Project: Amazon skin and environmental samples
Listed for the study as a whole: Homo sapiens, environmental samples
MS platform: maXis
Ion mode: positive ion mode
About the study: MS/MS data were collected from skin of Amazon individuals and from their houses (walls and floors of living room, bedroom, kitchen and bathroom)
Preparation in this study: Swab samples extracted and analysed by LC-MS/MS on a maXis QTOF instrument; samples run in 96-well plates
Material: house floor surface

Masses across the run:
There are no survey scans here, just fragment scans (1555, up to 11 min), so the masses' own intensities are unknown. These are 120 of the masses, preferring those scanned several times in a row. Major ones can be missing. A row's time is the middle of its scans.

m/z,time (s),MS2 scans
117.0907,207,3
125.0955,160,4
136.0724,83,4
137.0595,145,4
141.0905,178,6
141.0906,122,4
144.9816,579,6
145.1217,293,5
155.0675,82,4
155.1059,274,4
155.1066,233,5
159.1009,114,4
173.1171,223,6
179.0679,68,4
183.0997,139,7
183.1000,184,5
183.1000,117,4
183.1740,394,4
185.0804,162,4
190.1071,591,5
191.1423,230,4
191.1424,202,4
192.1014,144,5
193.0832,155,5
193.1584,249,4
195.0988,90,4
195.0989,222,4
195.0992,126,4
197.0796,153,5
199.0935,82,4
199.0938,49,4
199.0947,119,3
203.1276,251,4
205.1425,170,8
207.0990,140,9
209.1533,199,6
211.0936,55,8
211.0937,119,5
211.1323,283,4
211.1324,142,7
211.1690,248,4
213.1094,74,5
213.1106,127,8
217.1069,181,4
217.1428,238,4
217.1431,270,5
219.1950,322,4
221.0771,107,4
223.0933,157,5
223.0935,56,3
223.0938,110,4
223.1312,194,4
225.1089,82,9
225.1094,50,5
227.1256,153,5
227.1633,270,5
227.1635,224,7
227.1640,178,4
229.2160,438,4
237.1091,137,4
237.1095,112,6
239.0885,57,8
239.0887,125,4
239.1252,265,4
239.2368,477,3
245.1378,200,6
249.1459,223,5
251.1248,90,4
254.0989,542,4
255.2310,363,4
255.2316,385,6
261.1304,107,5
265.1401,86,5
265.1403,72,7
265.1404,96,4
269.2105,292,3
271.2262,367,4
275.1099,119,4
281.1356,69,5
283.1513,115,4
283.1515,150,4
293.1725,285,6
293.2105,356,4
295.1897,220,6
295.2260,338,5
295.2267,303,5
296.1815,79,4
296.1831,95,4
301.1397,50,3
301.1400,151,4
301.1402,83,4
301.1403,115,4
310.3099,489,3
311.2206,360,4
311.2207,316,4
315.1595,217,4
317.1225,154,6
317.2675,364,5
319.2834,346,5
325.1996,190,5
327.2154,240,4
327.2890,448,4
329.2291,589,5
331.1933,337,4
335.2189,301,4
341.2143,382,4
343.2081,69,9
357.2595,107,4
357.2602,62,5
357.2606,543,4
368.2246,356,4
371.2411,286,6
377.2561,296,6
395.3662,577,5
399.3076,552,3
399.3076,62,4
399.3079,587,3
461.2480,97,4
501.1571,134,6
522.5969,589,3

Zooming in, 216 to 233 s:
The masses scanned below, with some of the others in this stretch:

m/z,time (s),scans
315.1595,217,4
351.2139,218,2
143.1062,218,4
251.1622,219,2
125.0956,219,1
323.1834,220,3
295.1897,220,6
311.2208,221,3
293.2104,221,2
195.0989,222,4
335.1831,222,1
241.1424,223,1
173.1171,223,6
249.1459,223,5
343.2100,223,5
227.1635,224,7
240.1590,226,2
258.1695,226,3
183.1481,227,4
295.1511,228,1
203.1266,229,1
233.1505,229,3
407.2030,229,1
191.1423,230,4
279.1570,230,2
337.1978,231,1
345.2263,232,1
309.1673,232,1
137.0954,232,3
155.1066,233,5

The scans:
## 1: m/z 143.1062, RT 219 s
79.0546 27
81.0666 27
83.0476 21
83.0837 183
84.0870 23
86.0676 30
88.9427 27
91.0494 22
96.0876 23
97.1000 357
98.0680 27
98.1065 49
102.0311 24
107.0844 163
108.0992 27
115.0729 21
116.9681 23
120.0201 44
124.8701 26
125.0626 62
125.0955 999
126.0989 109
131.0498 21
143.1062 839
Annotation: Ion C8H15O2+, likely [M+H]+ of C8H14O2; structure open. A better scan would help confirm this. (p = 0.88).
Assigned peaks:
  125.0955: C8H13O+ (loss of H2O)
  143.1062: precursor
Possible structures for C8H14O2 [M+H]+ (probability):
  gamma-Octanolactone, CCCCC1CCC(=O)O1 0.08
  3,6-Octanedione, CCC(=O)CCC(=O)CC 0.03
  6-methylheptane-2,5-dione, CC(=O)CCC(=O)C(C)C 0.03
  3-methylheptane-2,6-dione, CC(=O)CCC(C)C(C)=O 0.03
  2,5-Octanedione, CCCC(=O)CCC(C)=O 0.03
  not listed 0.80

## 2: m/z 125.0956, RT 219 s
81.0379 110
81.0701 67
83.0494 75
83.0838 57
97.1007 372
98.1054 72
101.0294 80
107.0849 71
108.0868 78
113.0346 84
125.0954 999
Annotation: Ion C8H13O+, likely [M+H]+ of C8H12O; structure open. (p = 0.81).
Assigned peaks:
  81.0701: C6H9+ (loss of C2H4O)
  83.0494: C5H7O+ (loss of C3H6)
  97.1007: C7H13+ (loss of CO)
  107.0849: C8H11+ (loss of H2O)
  125.0954: precursor

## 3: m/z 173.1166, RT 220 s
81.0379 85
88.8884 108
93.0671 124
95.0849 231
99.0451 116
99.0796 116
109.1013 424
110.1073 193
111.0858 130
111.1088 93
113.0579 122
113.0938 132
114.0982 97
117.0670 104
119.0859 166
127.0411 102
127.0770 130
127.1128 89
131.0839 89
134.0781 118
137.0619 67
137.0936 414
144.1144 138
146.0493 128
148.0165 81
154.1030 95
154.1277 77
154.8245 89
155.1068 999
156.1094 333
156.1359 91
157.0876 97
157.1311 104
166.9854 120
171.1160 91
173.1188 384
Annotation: Tentative composition C9H17O3+.

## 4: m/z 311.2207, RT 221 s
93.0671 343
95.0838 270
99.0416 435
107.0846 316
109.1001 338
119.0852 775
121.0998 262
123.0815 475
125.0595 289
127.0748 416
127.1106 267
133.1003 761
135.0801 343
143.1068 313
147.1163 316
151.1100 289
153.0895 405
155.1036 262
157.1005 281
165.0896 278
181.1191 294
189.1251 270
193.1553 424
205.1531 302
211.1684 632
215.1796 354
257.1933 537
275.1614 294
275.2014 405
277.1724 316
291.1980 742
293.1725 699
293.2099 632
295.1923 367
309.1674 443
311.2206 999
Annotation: The ion is C18H31O4+. A better scan would help confirm this.

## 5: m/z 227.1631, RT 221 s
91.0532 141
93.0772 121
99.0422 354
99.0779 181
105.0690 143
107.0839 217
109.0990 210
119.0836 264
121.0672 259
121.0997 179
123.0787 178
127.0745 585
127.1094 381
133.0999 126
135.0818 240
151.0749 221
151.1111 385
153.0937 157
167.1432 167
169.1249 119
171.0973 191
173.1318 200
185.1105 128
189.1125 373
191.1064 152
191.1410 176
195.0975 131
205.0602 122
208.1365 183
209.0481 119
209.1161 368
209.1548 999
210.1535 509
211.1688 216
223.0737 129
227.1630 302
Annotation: The ion is C13H23O3+. A better scan would help confirm this. Some main peaks are unassigned, so the spectrum may be mixed.

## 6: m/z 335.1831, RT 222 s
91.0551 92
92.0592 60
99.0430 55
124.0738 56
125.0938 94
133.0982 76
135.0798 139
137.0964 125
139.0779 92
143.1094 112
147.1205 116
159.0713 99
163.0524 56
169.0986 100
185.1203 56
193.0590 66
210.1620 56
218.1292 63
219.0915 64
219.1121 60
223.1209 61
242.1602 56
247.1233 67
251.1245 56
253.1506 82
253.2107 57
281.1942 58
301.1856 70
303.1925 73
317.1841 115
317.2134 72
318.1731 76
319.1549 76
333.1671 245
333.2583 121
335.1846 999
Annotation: Tentative composition C17H28NaO5+. This spectrum alone may not be enough to confirm it.

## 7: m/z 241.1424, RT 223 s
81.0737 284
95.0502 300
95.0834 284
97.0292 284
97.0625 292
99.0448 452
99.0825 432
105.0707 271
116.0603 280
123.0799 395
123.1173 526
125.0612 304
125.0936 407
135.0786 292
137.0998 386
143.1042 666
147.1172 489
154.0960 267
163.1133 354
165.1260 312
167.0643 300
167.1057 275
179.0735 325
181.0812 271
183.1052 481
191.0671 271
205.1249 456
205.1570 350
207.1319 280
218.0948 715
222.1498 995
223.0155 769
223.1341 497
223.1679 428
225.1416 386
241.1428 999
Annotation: Tentative composition C13H21O4+. A better scan would help confirm this. Some main peaks are unassigned, so the spectrum may be mixed.

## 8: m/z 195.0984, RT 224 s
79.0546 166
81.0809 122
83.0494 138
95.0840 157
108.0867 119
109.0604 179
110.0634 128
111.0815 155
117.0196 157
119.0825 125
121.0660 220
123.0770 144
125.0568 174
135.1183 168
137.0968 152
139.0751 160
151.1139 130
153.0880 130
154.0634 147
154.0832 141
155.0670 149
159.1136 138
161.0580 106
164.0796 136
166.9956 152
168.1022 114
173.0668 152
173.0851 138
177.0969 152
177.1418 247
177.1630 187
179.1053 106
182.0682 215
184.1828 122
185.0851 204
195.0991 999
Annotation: Tentative composition C9H16NaO3+. A better scan would help confirm this.

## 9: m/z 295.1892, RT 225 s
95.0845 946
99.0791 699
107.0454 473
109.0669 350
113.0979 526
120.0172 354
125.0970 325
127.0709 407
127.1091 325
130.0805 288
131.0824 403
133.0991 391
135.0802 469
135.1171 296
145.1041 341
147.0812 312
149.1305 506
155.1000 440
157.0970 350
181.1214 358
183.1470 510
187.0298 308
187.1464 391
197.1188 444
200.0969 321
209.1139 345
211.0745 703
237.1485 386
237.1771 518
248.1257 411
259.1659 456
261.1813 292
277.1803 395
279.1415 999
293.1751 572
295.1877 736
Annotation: The ion is C17H27O4+. A better scan would help confirm this.

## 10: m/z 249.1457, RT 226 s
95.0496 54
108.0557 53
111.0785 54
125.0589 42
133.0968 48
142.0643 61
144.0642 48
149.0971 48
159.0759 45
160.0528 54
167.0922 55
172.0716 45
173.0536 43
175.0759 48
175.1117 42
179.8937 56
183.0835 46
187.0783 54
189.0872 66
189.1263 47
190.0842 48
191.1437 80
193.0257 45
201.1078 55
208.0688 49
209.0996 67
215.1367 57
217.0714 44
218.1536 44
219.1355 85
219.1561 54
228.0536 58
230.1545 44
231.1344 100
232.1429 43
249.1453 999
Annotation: Tentative composition C13H22NaO3+. A better scan would help confirm this.

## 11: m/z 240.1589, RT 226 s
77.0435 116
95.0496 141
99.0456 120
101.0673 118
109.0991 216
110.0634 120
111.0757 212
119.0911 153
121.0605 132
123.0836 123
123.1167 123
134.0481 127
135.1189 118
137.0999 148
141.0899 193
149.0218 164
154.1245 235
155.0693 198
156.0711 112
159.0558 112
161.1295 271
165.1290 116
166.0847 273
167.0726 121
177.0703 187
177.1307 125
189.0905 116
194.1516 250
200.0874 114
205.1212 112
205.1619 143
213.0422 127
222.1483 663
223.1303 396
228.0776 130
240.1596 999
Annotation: Tentative composition C13H22NO3+. Some main peaks are unassigned, so the spectrum may be mixed.

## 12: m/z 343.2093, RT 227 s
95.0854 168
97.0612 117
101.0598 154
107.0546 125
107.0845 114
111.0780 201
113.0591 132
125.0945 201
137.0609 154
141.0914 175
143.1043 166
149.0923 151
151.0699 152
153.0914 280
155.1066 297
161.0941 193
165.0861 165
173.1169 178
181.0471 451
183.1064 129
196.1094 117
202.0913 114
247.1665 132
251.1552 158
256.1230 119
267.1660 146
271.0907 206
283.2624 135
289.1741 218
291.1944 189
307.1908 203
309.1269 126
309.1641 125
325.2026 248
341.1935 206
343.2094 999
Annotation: Small ions: 141.0914 C8H13O2+, 95.0854 C7H11+.

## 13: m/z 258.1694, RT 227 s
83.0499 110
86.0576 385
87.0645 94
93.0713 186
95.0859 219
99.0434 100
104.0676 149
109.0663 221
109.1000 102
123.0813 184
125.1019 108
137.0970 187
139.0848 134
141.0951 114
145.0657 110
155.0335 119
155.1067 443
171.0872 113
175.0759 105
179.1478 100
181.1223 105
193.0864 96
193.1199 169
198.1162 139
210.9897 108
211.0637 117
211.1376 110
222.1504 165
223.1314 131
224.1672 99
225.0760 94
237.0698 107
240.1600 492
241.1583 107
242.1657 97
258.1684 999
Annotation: Tentative composition C13H24NO4+.

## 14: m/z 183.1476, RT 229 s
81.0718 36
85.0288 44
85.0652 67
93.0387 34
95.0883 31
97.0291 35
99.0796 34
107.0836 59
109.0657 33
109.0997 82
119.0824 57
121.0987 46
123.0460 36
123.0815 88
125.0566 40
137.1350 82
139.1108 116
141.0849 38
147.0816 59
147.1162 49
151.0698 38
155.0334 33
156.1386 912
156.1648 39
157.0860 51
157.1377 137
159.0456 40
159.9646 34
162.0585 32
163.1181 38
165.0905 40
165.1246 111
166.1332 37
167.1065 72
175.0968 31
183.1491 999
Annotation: Small ions: 156.1386 C9H18NO+, 85.0652 C5H9O+.

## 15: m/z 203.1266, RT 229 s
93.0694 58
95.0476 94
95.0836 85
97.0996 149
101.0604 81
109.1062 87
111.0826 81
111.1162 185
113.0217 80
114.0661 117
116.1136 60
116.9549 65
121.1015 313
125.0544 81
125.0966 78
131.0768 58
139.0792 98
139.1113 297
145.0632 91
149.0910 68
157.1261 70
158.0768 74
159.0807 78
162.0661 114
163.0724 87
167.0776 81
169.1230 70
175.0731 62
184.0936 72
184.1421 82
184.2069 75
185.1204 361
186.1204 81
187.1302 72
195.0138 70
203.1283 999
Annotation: The ion is C10H19O4+. A better scan would help confirm this.

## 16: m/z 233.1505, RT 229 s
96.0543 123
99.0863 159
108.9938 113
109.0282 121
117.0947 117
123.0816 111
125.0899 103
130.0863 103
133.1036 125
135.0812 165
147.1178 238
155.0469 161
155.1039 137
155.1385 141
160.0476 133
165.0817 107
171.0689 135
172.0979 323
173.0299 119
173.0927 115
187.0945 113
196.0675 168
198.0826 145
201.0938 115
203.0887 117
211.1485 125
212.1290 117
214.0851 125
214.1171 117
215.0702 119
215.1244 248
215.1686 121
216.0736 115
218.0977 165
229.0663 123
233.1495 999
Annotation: Tentative composition C13H22NaO2+. Another ion of the same compound would help confirm this. Some main peaks are unassigned, so the spectrum may be mixed.

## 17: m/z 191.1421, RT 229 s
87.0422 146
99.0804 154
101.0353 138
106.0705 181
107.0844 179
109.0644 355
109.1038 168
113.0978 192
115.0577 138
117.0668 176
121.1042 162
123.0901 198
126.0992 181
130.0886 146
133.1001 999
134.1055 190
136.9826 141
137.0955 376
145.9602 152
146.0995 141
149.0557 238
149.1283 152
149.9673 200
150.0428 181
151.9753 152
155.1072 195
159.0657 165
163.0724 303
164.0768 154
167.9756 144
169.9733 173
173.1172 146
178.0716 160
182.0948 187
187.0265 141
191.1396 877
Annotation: No annotation.

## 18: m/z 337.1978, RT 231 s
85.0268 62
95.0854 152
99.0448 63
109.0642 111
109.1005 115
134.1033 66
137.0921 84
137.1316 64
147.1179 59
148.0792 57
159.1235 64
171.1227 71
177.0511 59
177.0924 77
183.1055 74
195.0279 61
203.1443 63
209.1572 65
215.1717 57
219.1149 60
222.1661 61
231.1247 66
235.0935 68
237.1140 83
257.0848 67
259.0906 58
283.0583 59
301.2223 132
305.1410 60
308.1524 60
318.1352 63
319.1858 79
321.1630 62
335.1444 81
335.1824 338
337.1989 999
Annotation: Losses from the precursor: H2O to 319.1858, HCl to 301.2223. Small ions: 159.1235 C6H15N4O+, 109.1005 C8H13+, 99.0448 C5H7O2+, 95.0854 C7H11+.

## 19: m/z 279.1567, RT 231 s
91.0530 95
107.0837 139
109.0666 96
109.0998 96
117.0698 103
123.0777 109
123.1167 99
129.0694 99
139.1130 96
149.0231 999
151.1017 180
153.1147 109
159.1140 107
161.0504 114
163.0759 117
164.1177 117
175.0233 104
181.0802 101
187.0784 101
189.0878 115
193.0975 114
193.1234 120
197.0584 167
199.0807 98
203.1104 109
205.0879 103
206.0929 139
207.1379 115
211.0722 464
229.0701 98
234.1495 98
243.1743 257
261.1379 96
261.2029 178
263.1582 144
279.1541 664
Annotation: Small ions: 164.1177 C9H14N3+, 129.0694 C10H9+, 123.1167 C9H15+.

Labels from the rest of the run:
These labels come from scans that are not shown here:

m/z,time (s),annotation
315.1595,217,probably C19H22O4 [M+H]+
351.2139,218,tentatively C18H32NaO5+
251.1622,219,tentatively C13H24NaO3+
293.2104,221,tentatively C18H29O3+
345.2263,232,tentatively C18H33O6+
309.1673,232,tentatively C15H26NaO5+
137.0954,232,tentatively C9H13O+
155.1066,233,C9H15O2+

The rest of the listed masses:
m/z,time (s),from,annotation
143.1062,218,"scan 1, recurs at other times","probably C8H14O2 [M+H]+ (perhaps background, or a peak's tail)"
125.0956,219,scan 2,probably C8H12O [M+H]+
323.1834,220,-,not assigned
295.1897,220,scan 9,probably C17H27O4+
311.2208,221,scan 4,probably C18H31O4+
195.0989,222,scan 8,tentatively C9H16NaO3+
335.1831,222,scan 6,tentatively C17H28NaO5+
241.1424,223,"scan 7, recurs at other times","tentatively C13H21O4+ (the spectrum may be mixed) (perhaps background, or a peak's tail)"
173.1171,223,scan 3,tentatively C9H17O3+
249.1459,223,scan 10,tentatively C13H22NaO3+
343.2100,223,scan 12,not assigned
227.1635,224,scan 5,probably C13H23O3+ (the spectrum may be mixed)
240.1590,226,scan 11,tentatively C13H22NO3+ (the spectrum may be mixed)
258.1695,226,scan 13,tentatively C13H24NO4+
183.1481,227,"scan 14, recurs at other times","not assigned (perhaps background, or a peak's tail)"
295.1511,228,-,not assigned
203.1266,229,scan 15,probably C10H19O4+
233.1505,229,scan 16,tentatively C13H22NaO2+ (the spectrum may be mixed)
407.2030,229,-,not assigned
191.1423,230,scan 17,not assigned
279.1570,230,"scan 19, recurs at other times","not assigned (perhaps background, or a peak's tail)"
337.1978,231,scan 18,not assigned